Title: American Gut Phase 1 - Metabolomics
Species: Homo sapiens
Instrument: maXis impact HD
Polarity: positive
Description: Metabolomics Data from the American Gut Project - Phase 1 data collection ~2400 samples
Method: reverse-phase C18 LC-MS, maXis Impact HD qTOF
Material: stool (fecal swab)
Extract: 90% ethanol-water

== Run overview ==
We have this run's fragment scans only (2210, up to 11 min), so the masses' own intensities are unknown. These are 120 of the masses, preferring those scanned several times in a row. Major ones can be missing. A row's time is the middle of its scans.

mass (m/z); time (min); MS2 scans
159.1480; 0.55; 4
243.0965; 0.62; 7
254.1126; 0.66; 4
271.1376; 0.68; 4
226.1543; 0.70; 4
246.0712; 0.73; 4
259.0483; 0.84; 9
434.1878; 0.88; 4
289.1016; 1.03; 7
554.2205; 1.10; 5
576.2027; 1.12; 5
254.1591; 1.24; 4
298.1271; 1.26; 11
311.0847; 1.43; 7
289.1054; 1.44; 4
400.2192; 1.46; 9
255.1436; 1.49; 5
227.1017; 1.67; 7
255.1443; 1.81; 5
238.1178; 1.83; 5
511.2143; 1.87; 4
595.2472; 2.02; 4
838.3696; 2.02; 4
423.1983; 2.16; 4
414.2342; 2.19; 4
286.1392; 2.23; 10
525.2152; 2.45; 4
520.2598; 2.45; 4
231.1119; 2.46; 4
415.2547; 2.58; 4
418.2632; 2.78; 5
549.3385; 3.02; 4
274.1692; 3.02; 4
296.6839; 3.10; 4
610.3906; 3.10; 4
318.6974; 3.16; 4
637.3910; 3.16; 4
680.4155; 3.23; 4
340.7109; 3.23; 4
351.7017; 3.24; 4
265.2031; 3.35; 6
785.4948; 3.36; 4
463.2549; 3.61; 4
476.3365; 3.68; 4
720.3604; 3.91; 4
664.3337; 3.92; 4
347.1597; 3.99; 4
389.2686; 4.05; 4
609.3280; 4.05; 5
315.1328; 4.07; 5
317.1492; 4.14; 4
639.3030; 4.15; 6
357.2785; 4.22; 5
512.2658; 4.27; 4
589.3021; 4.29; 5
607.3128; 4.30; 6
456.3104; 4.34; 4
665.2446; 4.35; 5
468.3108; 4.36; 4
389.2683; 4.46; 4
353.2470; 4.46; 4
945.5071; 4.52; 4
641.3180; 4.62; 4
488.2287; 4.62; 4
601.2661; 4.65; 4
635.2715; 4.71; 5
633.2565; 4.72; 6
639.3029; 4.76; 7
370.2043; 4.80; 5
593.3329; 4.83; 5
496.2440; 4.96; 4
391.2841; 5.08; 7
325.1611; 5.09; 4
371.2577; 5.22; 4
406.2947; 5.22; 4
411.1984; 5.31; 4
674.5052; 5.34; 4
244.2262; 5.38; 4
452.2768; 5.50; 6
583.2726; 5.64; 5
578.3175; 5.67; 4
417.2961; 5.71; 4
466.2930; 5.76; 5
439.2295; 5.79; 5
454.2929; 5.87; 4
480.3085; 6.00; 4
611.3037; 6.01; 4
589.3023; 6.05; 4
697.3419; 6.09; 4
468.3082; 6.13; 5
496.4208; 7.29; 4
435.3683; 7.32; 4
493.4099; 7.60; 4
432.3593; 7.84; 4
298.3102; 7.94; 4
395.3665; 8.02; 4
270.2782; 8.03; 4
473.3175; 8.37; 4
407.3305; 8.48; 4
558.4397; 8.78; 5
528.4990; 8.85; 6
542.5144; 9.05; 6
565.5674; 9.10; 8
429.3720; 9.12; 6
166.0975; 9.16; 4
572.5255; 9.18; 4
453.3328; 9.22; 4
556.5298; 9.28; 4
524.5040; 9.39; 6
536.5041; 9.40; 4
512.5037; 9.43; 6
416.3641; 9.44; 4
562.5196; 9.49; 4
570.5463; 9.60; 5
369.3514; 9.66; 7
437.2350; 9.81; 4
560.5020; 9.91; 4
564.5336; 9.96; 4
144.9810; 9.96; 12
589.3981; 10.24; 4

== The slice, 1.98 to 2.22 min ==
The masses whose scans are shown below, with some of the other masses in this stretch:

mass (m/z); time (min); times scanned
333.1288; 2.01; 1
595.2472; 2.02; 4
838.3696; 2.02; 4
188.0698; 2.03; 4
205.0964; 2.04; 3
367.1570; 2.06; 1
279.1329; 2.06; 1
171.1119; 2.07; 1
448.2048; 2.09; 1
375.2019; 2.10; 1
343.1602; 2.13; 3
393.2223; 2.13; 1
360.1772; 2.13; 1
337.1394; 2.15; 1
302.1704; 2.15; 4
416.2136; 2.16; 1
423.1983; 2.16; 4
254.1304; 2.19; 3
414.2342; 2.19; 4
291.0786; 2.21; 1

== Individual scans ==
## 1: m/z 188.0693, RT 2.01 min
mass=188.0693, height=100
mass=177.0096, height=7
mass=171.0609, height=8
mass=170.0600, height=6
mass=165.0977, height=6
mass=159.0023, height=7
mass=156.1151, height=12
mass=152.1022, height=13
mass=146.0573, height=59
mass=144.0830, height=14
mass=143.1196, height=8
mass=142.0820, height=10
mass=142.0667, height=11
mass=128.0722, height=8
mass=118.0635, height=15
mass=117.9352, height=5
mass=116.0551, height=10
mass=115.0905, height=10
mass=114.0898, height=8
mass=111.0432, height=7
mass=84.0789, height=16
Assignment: Composition C11H10NO2+; not identified further.

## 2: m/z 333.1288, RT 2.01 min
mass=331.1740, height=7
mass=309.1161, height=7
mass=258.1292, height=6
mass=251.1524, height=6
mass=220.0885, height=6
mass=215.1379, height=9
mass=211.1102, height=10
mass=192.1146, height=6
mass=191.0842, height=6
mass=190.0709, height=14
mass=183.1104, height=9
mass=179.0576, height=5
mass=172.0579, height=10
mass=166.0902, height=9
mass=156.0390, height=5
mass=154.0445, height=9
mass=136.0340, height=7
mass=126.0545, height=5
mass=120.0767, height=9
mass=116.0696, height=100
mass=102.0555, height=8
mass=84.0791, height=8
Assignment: By mass alone: 116.0696 C5H10NO2+, 102.0555 C4H8NO2+, 84.0791 C5H10N+. No confident formula. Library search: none.

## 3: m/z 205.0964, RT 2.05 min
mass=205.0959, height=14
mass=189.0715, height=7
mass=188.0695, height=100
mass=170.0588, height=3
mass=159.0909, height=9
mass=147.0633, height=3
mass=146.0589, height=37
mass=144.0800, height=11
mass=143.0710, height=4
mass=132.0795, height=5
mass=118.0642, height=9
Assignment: [M+H]+ of Tryptophan (C11H12N2O2); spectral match. NC(Cc1c[nH]c2ccccc12)C(=O)O Could also be O=C(O)CNCc1c[nH]c2ccccc12. Belongs to Organoheterocyclic compounds / Indoles and derivatives.
Peak assignments: 118.0642: C8H8N+ loss of C3H5NO2; 132.0795: C9H10N+ loss of C2H3NO2; 144.0800: C10H10N+ loss of CH3NO2; 146.0589: C9H8NO+ loss of C2H5NO; 159.0909: C10H11N2+ loss of CH2O2; 170.0588: C11H8NO+ loss of H2O + NH3; 188.0695: C11H10NO2+ loss of NH3; 205.0959: C11H13N2O2+ precursor

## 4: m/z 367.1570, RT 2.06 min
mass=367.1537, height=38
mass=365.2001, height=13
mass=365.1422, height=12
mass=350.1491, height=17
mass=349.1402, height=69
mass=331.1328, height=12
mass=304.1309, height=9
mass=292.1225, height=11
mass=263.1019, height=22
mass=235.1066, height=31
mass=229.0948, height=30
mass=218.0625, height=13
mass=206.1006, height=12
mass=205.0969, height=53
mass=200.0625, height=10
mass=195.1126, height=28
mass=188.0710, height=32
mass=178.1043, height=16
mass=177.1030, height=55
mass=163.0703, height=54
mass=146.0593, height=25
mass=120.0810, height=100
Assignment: Neutral losses: 2 H2O to 331.1328, C2H5NO2 to 292.1225. By mass alone: 120.0810 C8H10N+. No confident formula. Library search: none.

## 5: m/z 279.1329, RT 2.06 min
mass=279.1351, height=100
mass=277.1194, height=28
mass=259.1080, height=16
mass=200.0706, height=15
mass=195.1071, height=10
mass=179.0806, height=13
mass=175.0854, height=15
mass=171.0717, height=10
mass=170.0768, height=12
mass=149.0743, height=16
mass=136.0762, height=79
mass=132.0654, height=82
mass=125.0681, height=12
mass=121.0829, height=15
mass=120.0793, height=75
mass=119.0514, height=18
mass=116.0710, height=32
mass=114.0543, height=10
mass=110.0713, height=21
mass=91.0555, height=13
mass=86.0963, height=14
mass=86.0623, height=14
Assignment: By mass alone: 116.0710 C5H10NO2+, 114.0543 C5H8NO2+, 86.0963 C5H12N+. No confident formula. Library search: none.

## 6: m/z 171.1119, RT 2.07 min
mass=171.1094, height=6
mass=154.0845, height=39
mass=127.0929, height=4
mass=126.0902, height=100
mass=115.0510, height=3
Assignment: Composition C8H15N2O2+; not identified further. Estimated probability 1.00.
Peak assignments: 126.0902: C7H12NO+ loss of CH3NO; 154.0845: C8H12NO2+ loss of NH3

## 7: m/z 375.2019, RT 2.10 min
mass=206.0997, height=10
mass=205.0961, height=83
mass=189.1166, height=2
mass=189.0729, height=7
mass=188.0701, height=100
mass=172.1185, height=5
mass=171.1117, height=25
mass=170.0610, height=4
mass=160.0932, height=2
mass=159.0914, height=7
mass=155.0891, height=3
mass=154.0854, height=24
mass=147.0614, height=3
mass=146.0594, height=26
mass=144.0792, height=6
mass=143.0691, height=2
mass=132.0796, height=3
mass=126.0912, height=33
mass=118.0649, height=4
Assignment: Tentative formulas, best first: C19H27N4O4+ 0.57. Top candidate: [M+H]+ of C19H26N4O4. Assuming C19H27N4O4+: peaks explained: 205.0961 C11H13N2O2+, 188.0701 C11H10NO2+, 171.1117 C8H15N2O2+, 159.0914 C10H11N2+, 154.0854 C8H12NO2+, 146.0594 C9H8NO+, 144.0792 C10H10N+, 126.0912 C7H12NO+, 118.0649 C8H8N+. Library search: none.

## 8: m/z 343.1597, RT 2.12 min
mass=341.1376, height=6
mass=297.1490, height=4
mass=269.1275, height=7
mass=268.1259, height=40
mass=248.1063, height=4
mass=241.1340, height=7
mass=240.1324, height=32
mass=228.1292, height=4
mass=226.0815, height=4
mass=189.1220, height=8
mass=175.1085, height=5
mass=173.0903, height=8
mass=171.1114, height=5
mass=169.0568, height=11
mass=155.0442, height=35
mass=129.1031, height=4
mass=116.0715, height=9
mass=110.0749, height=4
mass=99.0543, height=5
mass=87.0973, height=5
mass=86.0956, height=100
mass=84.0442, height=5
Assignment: Best ion formula, uncertain: C14H23N4O6+. Estimated probability 0.54.
Peak assignments: 84.0442: C4H6NO+; 86.0956: C5H12N+; 99.0543: C4H7N2O+; 155.0442: C6H7N2O3+; 171.1114: C8H15N2O2+; 173.0903: C7H13N2O3+; 189.1220: C8H17N2O3+; 240.1324: C11H18N3O3+; 268.1259: C12H18N3O4+ loss of C2H5NO2

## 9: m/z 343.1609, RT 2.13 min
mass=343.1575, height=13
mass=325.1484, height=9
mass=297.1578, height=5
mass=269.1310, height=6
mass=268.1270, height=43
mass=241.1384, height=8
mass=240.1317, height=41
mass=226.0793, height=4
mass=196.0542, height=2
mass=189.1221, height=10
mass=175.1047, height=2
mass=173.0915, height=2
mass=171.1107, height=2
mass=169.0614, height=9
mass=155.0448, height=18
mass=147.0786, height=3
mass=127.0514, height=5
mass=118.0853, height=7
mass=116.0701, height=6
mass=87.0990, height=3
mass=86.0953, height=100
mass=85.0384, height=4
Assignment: Best ion formula, uncertain: C14H23N4O6+. Estimated probability 0.54.
Peak assignments: 86.0953: C5H12N+; 116.0701: C5H10NO2+; 118.0853: C5H12NO2+; 155.0448: C6H7N2O3+; 189.1221: C8H17N2O3+; 240.1317: C11H18N3O3+; 268.1270: C12H18N3O4+ loss of C2H5NO2; 325.1484: C14H21N4O5+ loss of H2O; 343.1575: C14H23N4O6+ precursor

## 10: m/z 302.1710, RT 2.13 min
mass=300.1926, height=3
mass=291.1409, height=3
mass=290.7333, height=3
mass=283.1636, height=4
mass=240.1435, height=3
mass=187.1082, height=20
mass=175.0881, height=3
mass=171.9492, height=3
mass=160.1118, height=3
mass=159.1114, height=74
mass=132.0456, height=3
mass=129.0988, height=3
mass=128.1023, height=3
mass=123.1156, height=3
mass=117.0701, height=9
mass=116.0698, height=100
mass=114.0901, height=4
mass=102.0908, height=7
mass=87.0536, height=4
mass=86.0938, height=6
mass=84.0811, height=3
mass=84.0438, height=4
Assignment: Tentatively Ser-Val-Pro, CC(C)C(NC(=O)C(N)CO)C(=O)N1CCCC1C(=O)O or a related isomer (C13H23N3O5, [M+H]+). Estimated probability 0.69. Likely class: Carboxylic acids and derivatives.
Peak assignments: 87.0536: C3H7N2O+; 102.0908: C5H12NO+; 114.0901: C6H12NO+; 116.0698: C5H10NO2+; 117.0701: C9H9+; 159.1114: C7H15N2O2+; 187.1082: C11H13N3+•

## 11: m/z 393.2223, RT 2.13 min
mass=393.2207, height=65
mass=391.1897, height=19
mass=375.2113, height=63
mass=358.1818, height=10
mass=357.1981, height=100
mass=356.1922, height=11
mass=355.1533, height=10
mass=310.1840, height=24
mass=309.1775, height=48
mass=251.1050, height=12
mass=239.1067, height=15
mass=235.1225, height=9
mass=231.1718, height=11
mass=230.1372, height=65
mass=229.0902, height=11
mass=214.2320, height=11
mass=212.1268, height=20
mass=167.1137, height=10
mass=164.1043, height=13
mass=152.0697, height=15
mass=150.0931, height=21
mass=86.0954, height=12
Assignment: Best ion formula, uncertain: C17H33N2O8+. Estimated probability 0.83.
Peak assignments: 86.0954: C5H12N+; 152.0697: C8H10NO2+; 212.1268: C11H18NO3+; 229.0902: C7H17O8+; 230.1372: C11H20NO4+; 231.1718: C16H23O+; 309.1775: C16H25N2O4+; 310.1840: C13H28NO7+ loss of C4H5NO; 356.1922: C17H28N2O6+•; 357.1981: C17H29N2O6+ loss of 2 H2O; 358.1818: C17H28NO7+ loss of H2O + NH3; 375.2113: C17H31N2O7+ loss of H2O; 393.2207: C17H33N2O8+ precursor

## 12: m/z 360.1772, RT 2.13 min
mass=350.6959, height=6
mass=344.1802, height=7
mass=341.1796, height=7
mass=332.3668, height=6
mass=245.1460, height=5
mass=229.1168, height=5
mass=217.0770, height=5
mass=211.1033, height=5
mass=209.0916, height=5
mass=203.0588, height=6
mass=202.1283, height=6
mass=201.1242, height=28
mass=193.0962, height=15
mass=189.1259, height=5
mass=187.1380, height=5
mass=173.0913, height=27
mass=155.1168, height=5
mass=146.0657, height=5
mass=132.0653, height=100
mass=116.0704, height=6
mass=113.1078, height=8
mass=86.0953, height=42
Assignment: By mass alone: 132.0653 C5H10NO3+, 116.0704 C5H10NO2+, 113.1078 C6H13N2+, 86.0953 C5H12N+. No confident formula. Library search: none.

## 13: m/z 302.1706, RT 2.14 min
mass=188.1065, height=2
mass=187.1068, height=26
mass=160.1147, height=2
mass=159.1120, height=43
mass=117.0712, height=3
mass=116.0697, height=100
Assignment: Likely Ser-Val-Pro, CC(C)C(NC(=O)C(N)CO)C(=O)N1CCCC1C(=O)O or a close isomer (C13H23N3O5, [M+H]+). Estimated probability 0.71. Likely class: Carboxylic acids and derivatives.
Peak assignments: 116.0697: C5H10NO2+; 159.1120: C7H15N2O2+; 187.1068: C8H15N2O3+

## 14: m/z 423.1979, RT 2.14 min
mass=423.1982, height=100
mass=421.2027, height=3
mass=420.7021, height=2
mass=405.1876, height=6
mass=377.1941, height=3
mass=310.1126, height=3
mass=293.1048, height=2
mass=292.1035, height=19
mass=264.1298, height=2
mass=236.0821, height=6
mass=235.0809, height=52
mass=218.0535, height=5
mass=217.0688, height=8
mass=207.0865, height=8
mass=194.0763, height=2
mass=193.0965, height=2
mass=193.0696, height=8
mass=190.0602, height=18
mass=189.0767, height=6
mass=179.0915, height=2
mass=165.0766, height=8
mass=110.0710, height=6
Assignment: Best ion formula, uncertain: C18H27N6O6+. Estimated probability 0.68.
Peak assignments: 110.0710: C5H8N3+; 165.0766: C7H9N4O+; 189.0767: C9H9N4O+; 190.0602: C9H8N3O2+; 194.0763: C5H12N3O5+; 218.0535: C10H8N3O3+; 235.0809: C10H11N4O3+; 310.1126: C12H16N5O5+; 405.1876: C18H25N6O5+ loss of H2O; 423.1982: C18H27N6O6+ precursor

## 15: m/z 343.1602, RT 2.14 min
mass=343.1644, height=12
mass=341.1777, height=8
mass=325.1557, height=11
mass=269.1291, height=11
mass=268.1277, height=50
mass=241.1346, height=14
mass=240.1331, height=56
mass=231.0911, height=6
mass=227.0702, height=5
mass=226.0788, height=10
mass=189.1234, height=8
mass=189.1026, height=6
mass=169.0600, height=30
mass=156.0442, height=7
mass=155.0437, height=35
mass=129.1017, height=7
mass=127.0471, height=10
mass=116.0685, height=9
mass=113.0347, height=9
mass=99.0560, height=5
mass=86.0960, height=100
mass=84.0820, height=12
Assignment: Neutral losses: C2H5NO2 to 268.1277. By mass alone: 155.0437 C6H7N2O3+, 86.0960 C5H12N+. No confident formula. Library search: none.

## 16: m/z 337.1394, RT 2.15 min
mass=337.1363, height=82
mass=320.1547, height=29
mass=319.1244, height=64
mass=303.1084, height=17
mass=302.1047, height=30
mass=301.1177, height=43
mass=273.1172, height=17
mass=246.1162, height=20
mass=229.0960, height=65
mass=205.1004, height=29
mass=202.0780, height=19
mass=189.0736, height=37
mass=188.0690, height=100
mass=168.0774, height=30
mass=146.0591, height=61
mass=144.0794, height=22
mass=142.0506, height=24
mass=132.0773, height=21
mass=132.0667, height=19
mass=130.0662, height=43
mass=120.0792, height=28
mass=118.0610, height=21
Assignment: Best ion formula, uncertain: C16H21N2O6+. Estimated probability 0.66.
Peak assignments: 120.0792: C8H10N+; 132.0667: C8H8N2+•; 142.0506: C9H6N2+•; 144.0794: C10H10N+; 146.0591: C9H8NO+; 168.0774: C9H12O3+•; 188.0690: C11H10NO2+; 229.0960: C13H13N2O2+; 273.1172: C12H19NO6+•; 301.1177: C16H17N2O4+ loss of 2 H2O; 303.1084: C16H17NO5+•; 319.1244: C16H19N2O5+ loss of H2O; 337.1363: C16H21N2O6+ precursor

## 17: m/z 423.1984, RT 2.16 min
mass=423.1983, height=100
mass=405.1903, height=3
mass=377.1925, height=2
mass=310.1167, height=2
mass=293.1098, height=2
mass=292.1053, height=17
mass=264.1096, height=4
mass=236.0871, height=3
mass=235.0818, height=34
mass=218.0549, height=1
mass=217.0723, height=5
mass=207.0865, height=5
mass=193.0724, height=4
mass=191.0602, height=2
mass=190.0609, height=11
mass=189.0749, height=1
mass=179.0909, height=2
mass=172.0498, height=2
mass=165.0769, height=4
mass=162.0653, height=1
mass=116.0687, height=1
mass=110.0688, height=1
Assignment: Best ion formula, uncertain: C18H27N6O6+. Estimated probability 0.68.
Peak assignments: 165.0769: C7H9N4O+; 172.0498: C9H6N3O+; 191.0602: C13H7N2+; 193.0724: C10H11NO3+•; 217.0723: C12H11NO3+•; 235.0818: C10H11N4O3+; 264.1096: C16H14N3O+; 292.1053: C17H14N3O2+; 310.1167: C17H16N3O3+; 377.1925: C17H25N6O4+ loss of CH2O2; 423.1983: C18H27N6O6+ precursor

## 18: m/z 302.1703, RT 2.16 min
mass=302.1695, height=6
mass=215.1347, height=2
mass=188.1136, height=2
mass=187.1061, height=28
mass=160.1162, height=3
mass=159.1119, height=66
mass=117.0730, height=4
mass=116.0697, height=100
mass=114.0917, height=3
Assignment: Likely Ser-Val-Pro, CC(C)C(NC(=O)C(N)CO)C(=O)N1CCCC1C(=O)O or a close isomer (C13H23N3O5, [M+H]+). Estimated probability 0.72. Likely class: Carboxylic acids and derivatives.
Peak assignments: 116.0697: C5H10NO2+; 159.1119: C7H15N2O2+; 187.1061: C8H15N2O3+; 302.1695: C13H24N3O5+ precursor

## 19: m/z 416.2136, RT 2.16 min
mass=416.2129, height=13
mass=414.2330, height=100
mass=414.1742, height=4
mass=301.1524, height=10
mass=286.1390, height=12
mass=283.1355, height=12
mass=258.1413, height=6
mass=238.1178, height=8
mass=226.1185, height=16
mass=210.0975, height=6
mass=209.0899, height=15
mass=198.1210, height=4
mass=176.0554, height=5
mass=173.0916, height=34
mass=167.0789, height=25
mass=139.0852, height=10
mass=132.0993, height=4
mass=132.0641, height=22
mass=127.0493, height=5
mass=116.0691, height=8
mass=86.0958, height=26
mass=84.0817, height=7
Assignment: By mass alone: 132.0641 C5H10NO3+, 116.0691 C5H10NO2+, 86.0958 C5H12N+. No confident formula. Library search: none.

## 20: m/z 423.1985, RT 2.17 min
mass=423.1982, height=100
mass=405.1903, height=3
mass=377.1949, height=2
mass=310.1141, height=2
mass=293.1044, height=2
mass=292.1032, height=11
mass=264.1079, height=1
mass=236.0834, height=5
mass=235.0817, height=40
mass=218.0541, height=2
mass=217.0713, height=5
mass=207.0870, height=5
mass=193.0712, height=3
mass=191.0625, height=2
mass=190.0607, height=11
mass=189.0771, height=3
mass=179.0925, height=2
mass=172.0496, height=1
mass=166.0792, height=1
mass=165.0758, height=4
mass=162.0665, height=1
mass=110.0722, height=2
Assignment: Best ion formula, uncertain: C18H27N6O6+. Estimated probability 0.68.
Peak assignments: 179.0925: C8H11N4O+; 190.0607: C9H8N3O2+; 193.0712: C8H9N4O2+; 207.0870: C9H11N4O2+; 217.0713: C10H9N4O2+; 218.0541: C10H8N3O3+; 235.0817: C10H11N4O3+; 292.1032: C12H14N5O4+; 423.1982: C18H27N6O6+ precursor

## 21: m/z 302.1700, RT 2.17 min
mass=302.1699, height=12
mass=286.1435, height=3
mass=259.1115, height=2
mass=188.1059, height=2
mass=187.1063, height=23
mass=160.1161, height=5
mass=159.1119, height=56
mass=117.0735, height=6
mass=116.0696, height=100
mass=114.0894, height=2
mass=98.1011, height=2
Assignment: Likely Ser-Val-Pro, CC(C)C(NC(=O)C(N)CO)C(=O)N1CCCC1C(=O)O or a close isomer (C13H23N3O5, [M+H]+). Estimated probability 0.71.
Peak assignments: 116.0696: C5H10NO2+; 159.1119: C7H15N2O2+; 187.1063: C8H15N2O3+; 302.1699: C13H24N3O5+ precursor

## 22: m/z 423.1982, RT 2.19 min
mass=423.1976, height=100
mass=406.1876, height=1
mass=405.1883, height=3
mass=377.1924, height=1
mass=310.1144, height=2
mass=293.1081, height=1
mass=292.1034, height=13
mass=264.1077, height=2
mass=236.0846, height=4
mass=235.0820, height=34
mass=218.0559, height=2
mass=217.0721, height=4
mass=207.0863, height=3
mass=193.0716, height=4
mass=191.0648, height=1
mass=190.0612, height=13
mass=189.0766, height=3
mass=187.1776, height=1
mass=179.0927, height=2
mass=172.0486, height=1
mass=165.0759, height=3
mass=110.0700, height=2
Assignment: Best ion formula, uncertain: C18H27N6O6+. Estimated probability 0.68.
Peak assignments: 110.0700: C5H8N3+; 189.0766: C9H9N4O+; 193.0716: C8H9N4O2+; 235.0820: C10H11N4O3+; 264.1077: C11H14N5O3+; 405.1883: C18H25N6O5+ loss of H2O; 423.1976: C18H27N6O6+ precursor

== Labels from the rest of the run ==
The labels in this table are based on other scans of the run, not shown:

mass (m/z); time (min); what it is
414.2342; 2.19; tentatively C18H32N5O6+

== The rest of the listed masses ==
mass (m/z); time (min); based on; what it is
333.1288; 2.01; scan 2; unknown
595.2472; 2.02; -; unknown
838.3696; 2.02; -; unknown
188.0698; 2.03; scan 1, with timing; probably [M+H-NH3]+ of the molecule that gives 205.0964 (putatively Tryptophan or an isomer)
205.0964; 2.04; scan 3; putatively Tryptophan or an isomer, C11H12N2O2 [M+H]+
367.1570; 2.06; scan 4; unknown
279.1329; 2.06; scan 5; unknown
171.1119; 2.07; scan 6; C8H15N2O2+
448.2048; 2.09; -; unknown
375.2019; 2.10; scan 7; unknown
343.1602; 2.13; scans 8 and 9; tentatively C14H23N4O6+
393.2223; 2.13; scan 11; tentatively C17H33N2O8+
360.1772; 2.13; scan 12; unknown
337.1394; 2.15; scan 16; tentatively C16H21N2O6+
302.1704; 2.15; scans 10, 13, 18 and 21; likely Ser-Val-Pro or an isomer, C13H23N3O5 [M+H]+
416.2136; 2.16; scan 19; unknown
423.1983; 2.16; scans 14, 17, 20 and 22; tentatively C18H27N6O6+
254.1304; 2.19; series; likely a PEG-type polymer or detergent, one of a series with steps of C2H4O
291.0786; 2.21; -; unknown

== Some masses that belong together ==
- At 2.04 min, 2 masses probably come from one molecule, putatively Tryptophan or an isomer (C11H12N2O2): 205.0964 [M+H]+ and 188.0698 [M+H-NH3]+.